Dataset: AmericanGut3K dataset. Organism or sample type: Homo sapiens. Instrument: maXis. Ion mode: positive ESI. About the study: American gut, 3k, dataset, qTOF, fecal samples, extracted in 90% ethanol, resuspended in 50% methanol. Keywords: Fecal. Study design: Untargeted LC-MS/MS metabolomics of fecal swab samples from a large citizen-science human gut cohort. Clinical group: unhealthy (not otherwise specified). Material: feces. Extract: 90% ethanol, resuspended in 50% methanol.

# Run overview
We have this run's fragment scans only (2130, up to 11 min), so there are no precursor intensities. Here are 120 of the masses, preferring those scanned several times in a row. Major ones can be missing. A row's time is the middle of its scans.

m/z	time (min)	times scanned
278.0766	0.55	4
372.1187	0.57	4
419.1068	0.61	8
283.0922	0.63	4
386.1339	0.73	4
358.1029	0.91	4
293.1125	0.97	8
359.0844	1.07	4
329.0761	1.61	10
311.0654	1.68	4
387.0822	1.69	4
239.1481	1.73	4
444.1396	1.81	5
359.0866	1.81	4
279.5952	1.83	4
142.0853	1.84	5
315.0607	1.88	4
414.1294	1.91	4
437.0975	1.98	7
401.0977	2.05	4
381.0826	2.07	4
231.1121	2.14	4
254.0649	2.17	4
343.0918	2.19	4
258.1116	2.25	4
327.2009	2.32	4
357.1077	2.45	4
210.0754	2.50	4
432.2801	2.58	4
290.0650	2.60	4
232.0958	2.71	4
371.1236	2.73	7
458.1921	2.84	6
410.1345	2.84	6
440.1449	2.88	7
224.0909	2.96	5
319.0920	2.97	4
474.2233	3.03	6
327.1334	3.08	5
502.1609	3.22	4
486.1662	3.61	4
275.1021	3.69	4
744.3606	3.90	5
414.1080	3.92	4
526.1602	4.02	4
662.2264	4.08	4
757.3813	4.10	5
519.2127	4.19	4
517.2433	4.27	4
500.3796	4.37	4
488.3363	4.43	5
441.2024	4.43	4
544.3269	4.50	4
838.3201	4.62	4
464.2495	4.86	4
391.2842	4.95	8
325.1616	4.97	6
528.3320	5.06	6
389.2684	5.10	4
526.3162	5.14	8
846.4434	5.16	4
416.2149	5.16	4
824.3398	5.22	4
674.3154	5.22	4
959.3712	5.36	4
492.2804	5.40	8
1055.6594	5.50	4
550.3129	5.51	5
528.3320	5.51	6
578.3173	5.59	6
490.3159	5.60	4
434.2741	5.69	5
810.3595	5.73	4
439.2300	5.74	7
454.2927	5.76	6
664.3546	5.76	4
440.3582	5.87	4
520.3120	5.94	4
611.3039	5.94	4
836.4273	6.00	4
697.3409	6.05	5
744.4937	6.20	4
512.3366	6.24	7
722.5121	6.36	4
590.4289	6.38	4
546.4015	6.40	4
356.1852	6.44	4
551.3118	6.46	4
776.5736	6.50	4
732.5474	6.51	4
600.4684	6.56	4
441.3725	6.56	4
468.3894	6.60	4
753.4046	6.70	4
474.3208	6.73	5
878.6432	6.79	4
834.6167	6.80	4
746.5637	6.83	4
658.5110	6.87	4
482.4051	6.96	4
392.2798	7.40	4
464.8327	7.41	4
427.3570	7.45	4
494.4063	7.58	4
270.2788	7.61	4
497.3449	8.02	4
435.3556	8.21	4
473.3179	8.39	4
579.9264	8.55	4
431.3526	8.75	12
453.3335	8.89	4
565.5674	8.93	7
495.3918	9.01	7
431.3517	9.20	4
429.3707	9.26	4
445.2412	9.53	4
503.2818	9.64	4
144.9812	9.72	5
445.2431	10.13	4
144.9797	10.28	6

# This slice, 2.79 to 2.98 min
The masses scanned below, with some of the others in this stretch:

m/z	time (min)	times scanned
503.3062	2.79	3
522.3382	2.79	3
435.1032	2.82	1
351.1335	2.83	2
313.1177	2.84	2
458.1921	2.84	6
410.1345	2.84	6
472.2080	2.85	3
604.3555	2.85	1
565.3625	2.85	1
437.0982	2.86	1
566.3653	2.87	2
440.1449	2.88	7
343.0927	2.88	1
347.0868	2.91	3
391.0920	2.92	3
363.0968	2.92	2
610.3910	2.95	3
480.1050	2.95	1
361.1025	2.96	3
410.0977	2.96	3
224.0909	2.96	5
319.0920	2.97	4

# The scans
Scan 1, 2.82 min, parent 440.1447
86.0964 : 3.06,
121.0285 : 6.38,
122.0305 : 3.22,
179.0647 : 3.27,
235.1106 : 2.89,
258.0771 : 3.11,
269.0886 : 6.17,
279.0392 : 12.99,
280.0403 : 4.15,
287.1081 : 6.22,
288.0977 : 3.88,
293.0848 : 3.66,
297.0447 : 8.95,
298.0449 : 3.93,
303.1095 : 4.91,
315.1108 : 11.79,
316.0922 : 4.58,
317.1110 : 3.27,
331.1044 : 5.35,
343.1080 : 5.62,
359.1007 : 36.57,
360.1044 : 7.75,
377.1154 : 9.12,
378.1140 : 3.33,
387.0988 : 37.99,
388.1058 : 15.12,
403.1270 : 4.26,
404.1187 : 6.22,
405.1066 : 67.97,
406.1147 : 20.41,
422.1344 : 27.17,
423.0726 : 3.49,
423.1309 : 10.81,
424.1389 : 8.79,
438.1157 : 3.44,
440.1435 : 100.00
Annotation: C22H22N3O7+; most likely C22H21N3O7 as [M+H]+. No structure assigned. Confidence 0.75.
Annotated peaks: 440.1435: precursor; 422.1344: C22H20N3O6+ (H2O lost); 406.1147: C22H18N2O6+•; 405.1066: C22H17N2O6+ (H2O + NH3 lost); 388.1058: C22H16N2O5+•; 387.0988: C22H15N2O5+ (2 H2O + NH3 lost); 359.1007: C21H15N2O4+; 343.1080: C21H15N2O3+; 317.1110: C16H17N2O5+; 316.0922: C15H14N3O5+; 315.1108: C20H15N2O2+; 298.0449: C14H8N3O5+; 288.0977: C14H14N3O4+; 258.0771: C14H12NO4+; 235.1106: C17H15O+; 179.0647: C5H11N2O5+; 121.0285: C7H5O2+; 86.0964: C5H12N+

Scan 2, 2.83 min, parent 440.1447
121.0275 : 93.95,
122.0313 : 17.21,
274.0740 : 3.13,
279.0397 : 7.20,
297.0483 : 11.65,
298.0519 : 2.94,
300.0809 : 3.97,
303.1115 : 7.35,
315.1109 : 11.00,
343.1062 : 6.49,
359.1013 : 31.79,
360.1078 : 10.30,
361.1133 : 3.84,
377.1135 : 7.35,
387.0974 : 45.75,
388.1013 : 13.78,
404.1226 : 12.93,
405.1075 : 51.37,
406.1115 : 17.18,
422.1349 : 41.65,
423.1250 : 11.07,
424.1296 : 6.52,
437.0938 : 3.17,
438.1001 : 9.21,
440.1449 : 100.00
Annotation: C22H22N3O7+; most likely C22H21N3O7 as [M+H]+. No structure assigned. Confidence 0.73.
Annotated peaks: 440.1449: precursor; 422.1349: C22H20N3O6+ (H2O lost); 405.1075: C22H17N2O6+ (H2O + NH3 lost); 404.1226: C22H18N3O5+ (2 H2O lost); 387.0974: C22H15N2O5+ (2 H2O + NH3 lost); 377.1135: C21H17N2O5+ (CH5NO2 lost); 360.1078: C18H18NO7+ (C4H4N2 lost); 359.1013: C21H15N2O4+; 343.1062: C21H15N2O3+; 315.1109: C20H15N2O2+; 303.1115: C19H15N2O2+; 300.0809: C11H14N3O7+; 297.0483: C15H9N2O5+; 121.0275: C7H5O2+

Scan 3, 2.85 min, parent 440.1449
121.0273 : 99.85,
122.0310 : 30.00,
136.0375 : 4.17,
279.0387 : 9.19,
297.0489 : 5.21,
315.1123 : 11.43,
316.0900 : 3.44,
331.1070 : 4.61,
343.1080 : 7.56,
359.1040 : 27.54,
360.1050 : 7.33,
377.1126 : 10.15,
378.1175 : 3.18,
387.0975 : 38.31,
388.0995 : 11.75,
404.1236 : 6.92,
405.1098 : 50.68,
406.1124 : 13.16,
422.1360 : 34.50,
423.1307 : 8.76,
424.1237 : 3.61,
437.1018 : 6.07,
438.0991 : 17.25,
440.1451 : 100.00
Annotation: C22H22N3O7+; most likely C22H21N3O7 as [M+H]+. No structure assigned. Confidence 0.71.
Annotated peaks: 440.1451: precursor; 422.1360: C22H20N3O6+ (H2O lost); 405.1098: C22H17N2O6+ (H2O + NH3 lost); 404.1236: C22H18N3O5+ (2 H2O lost); 387.0975: C22H15N2O5+ (2 H2O + NH3 lost); 377.1126: C21H17N2O5+ (CH5NO2 lost); 359.1040: C21H15N2O4+; 343.1080: C21H15N2O3+; 331.1070: C20H15N2O3+; 315.1123: C20H15N2O2+; 297.0489: C15H9N2O5+; 121.0273: C7H5O2+

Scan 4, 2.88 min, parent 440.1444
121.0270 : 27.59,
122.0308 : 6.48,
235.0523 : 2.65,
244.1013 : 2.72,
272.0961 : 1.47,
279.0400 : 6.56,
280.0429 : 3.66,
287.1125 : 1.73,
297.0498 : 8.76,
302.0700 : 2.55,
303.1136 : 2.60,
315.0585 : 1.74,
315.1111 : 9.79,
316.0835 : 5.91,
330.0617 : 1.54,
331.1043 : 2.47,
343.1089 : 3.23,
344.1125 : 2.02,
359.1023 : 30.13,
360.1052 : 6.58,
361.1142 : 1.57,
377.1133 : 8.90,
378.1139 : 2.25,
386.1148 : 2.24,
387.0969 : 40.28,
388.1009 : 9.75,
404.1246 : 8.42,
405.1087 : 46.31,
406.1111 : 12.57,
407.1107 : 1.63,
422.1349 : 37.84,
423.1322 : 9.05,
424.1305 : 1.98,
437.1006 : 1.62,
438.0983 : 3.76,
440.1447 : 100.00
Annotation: C22H22N3O7+; most likely C22H21N3O7 as [M+H]+. No structure assigned. Confidence 0.76.
Annotated peaks: 440.1447: precursor; 422.1349: C22H20N3O6+ (H2O lost); 405.1087: C22H17N2O6+ (H2O + NH3 lost); 404.1246: C22H18N3O5+ (2 H2O lost); 387.0969: C22H15N2O5+ (2 H2O + NH3 lost); 386.1148: C22H16N3O4+ (3 H2O lost); 377.1133: C21H17N2O5+ (CH5NO2 lost); 359.1023: C21H15N2O4+; 344.1125: C18H18NO6+ (C4H4N2O lost); 343.1089: C21H15N2O3+; 316.0835: C19H12N2O3+•; 315.1111: C20H15N2O2+; 303.1136: C19H15N2O2+; 297.0498: C15H9N2O5+; 280.0429: C12H10NO7+; 121.0270: C5H3N3O+•

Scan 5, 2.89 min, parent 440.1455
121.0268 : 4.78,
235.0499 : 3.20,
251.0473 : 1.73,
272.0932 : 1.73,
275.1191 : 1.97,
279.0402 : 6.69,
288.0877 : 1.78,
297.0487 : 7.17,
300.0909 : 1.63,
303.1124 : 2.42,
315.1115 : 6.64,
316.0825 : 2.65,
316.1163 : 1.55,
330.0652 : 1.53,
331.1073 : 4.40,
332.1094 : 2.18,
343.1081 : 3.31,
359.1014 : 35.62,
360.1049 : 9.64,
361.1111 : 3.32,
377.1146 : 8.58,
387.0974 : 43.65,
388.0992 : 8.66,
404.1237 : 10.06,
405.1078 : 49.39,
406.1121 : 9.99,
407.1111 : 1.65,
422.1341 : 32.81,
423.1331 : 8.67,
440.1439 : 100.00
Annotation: C22H22N3O7+; most likely C22H21N3O7 as [M+H]+. No structure assigned. Confidence 0.77.
Annotated peaks: 440.1439: precursor; 422.1341: C22H20N3O6+ (H2O lost); 405.1078: C22H17N2O6+ (H2O + NH3 lost); 404.1237: C22H18N3O5+ (2 H2O lost); 387.0974: C22H15N2O5+ (2 H2O + NH3 lost); 377.1146: C21H17N2O5+ (CH5NO2 lost); 359.1014: C21H15N2O4+; 343.1081: C21H15N2O3+; 331.1073: C20H15N2O3+; 316.0825: C16H14NO6+; 315.1115: C20H15N2O2+; 303.1124: C19H15N2O2+; 297.0487: C15H9N2O5+

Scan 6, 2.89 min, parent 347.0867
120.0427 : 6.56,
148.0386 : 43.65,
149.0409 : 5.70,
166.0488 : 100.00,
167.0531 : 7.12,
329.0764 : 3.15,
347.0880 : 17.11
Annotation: C16H15N2O7+; most likely C16H14N2O7 as [M+H]+. No structure assigned. Confidence 0.98.
Annotated peaks: 347.0880: precursor; 166.0488: C8H8NO3+; 148.0386: C8H6NO2+

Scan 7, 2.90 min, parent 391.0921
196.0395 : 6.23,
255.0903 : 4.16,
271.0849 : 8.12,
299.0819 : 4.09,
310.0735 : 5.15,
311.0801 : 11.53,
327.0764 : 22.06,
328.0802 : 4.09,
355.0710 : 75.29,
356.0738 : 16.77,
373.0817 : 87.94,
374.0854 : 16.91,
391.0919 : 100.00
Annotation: C21H15N2O6+; most likely C21H14N2O6 as [M+H]+. No structure assigned. Confidence 0.96.
Annotated peaks: 391.0919: precursor; 373.0817: C21H13N2O5+ (H2O lost); 355.0710: C21H11N2O4+ (2 H2O lost); 327.0764: C20H11N2O3+ (CH2O2 + H2O lost); 311.0801: C20H11N2O2+ (CH4O4 lost); 299.0819: C19H11N2O2+ (C2H4O4 lost); 271.0849: C18H11N2O+; 255.0903: C18H11N2+

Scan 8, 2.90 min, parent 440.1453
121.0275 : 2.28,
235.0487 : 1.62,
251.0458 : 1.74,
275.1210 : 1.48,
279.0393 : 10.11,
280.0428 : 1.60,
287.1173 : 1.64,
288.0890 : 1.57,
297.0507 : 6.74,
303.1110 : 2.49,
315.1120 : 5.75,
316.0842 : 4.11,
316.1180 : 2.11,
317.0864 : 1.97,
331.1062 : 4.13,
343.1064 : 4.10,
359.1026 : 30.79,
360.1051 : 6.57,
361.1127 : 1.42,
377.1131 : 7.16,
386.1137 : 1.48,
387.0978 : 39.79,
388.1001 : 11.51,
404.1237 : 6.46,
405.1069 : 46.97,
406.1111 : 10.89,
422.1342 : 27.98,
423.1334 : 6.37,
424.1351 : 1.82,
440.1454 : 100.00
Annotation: C22H22N3O7+; most likely C22H21N3O7 as [M+H]+. No structure assigned. Confidence 0.77.
Annotated peaks: 440.1454: precursor; 422.1342: C22H20N3O6+ (H2O lost); 405.1069: C22H17N2O6+ (H2O + NH3 lost); 404.1237: C22H18N3O5+ (2 H2O lost); 387.0978: C22H15N2O5+ (2 H2O + NH3 lost); 377.1131: C21H17N2O5+ (CH5NO2 lost); 359.1026: C21H15N2O4+; 343.1064: C21H15N2O3+; 331.1062: C20H15N2O3+; 315.1120: C20H15N2O2+; 303.1110: C19H15N2O2+; 297.0507: C15H9N2O5+; 121.0275: C7H5O2+

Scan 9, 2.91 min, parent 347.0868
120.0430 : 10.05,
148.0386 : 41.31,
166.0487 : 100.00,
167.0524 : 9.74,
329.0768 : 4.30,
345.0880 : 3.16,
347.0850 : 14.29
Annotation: C16H15N2O7+; most likely C16H14N2O7 as [M+H]+. No structure assigned. Confidence 0.98.
Annotated peaks: 347.0850: precursor; 329.0768: C16H13N2O6+ (H2O lost); 166.0487: C8H8NO3+; 148.0386: C8H6NO2+

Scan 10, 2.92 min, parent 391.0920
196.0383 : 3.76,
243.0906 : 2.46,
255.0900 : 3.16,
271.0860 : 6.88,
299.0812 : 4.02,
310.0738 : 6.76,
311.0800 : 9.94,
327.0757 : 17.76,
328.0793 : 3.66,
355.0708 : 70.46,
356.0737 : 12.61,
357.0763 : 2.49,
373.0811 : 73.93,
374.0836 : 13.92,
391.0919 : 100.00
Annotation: C21H15N2O6+; most likely C21H14N2O6 as [M+H]+. No structure assigned. Confidence 0.96.
Annotated peaks: 391.0919: precursor; 373.0811: C21H13N2O5+ (H2O lost); 355.0708: C21H11N2O4+ (2 H2O lost); 327.0757: C20H11N2O3+ (CH2O2 + H2O lost); 311.0800: C20H11N2O2+ (CH4O4 lost); 299.0812: C19H11N2O2+ (C2H4O4 lost); 271.0860: C18H11N2O+; 255.0900: C18H11N2+

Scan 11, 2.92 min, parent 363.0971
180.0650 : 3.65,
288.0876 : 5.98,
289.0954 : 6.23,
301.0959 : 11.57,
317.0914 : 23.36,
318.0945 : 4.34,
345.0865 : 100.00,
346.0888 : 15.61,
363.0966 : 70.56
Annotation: C20H15N2O5+; most likely C20H14N2O5 as [M+H]+. No structure assigned. Confidence 0.88.
Annotated peaks: 363.0966: precursor; 345.0865: C20H13N2O4+ (H2O lost); 317.0914: C19H13N2O3+ (CH2O2 lost); 301.0959: C19H13N2O2+ (CH2O3 lost); 289.0954: C18H13N2O2+ (C2H2O3 lost)

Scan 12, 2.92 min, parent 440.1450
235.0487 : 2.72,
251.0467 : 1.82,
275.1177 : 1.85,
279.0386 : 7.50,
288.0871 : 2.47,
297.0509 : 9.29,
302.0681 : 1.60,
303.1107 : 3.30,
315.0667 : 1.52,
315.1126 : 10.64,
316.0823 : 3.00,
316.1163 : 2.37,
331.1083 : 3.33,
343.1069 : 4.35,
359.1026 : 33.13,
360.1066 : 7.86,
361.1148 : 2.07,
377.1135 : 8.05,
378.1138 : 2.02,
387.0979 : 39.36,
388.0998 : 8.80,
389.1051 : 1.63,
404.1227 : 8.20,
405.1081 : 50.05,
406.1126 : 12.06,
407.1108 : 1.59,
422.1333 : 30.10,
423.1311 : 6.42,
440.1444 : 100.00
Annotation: C22H22N3O7+; most likely C22H21N3O7 as [M+H]+. No structure assigned. Confidence 0.77.
Annotated peaks: 440.1444: precursor; 422.1333: C22H20N3O6+ (H2O lost); 405.1081: C22H17N2O6+ (H2O + NH3 lost); 404.1227: C22H18N3O5+ (2 H2O lost); 387.0979: C22H15N2O5+ (2 H2O + NH3 lost); 377.1135: C21H17N2O5+ (CH5NO2 lost); 359.1026: C21H15N2O4+; 343.1069: C21H15N2O3+; 331.1083: C20H15N2O3+; 316.0823: C16H14NO6+; 315.1126: C20H15N2O2+; 303.1107: C19H15N2O2+; 297.0509: C15H9N2O5+; 288.0871: C15H14NO5+

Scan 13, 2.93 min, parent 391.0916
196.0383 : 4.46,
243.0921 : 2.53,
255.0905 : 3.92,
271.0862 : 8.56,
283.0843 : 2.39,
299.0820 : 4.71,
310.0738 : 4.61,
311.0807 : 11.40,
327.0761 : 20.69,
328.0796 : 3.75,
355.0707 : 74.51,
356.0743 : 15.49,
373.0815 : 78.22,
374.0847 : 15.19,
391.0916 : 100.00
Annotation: C21H15N2O6+; most likely C21H14N2O6 as [M+H]+. No structure assigned. Confidence 0.96.
Annotated peaks: 391.0916: precursor; 373.0815: C21H13N2O5+ (H2O lost); 355.0707: C21H11N2O4+ (2 H2O lost); 327.0761: C20H11N2O3+ (CH2O2 + H2O lost); 311.0807: C20H11N2O2+ (CH4O4 lost); 299.0820: C19H11N2O2+ (C2H4O4 lost); 271.0862: C18H11N2O+; 255.0905: C18H11N2+

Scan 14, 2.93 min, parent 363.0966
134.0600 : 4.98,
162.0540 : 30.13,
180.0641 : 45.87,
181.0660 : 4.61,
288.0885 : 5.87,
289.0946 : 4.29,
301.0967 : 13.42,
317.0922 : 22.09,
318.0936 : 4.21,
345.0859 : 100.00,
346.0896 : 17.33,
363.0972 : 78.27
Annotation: C20H15N2O5+; most likely C20H14N2O5 as [M+H]+. No structure assigned. Confidence 0.88.
Annotated peaks: 363.0972: precursor; 345.0859: C20H13N2O4+ (H2O lost); 317.0922: C19H13N2O3+ (CH2O2 lost); 301.0967: C19H13N2O2+ (CH2O3 lost); 162.0540: C9H8NO2+; 134.0600: C8H8NO+

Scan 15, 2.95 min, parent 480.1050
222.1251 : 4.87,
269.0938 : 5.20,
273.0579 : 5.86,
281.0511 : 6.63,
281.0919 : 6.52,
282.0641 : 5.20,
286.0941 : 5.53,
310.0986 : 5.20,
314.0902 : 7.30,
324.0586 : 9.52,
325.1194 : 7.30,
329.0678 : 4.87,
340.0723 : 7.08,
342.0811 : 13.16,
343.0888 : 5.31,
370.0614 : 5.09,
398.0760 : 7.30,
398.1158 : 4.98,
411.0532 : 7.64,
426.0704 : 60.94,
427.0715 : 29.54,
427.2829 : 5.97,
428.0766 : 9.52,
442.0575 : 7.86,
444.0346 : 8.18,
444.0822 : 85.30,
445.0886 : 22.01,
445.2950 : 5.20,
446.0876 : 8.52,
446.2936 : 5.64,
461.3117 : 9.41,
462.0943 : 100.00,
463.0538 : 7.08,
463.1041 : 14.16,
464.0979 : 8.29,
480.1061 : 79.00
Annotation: Precursor loses H2O to 462.0943, 2 H2O to 444.0822, 3 H2O to 426.0704.

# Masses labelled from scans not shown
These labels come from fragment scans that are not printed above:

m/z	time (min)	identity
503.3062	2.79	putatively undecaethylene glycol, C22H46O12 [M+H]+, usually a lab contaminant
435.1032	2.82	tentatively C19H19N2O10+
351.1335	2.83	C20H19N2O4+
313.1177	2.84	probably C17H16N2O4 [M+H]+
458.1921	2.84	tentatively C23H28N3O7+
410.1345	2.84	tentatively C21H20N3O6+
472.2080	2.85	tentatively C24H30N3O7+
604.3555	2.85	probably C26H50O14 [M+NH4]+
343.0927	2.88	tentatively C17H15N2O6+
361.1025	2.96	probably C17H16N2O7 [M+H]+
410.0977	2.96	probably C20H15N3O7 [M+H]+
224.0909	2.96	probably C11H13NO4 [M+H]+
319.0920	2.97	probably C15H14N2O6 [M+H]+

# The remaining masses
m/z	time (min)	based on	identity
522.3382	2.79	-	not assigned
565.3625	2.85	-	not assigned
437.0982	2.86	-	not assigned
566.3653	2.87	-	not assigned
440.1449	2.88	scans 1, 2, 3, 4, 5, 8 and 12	probably C22H21N3O7 [M+H]+
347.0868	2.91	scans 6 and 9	probably C16H14N2O7 [M+H]+
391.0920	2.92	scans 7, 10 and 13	probably C21H14N2O6 [M+H]+
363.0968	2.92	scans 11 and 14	probably C20H14N2O5 [M+H]+
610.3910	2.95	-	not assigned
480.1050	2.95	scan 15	not assigned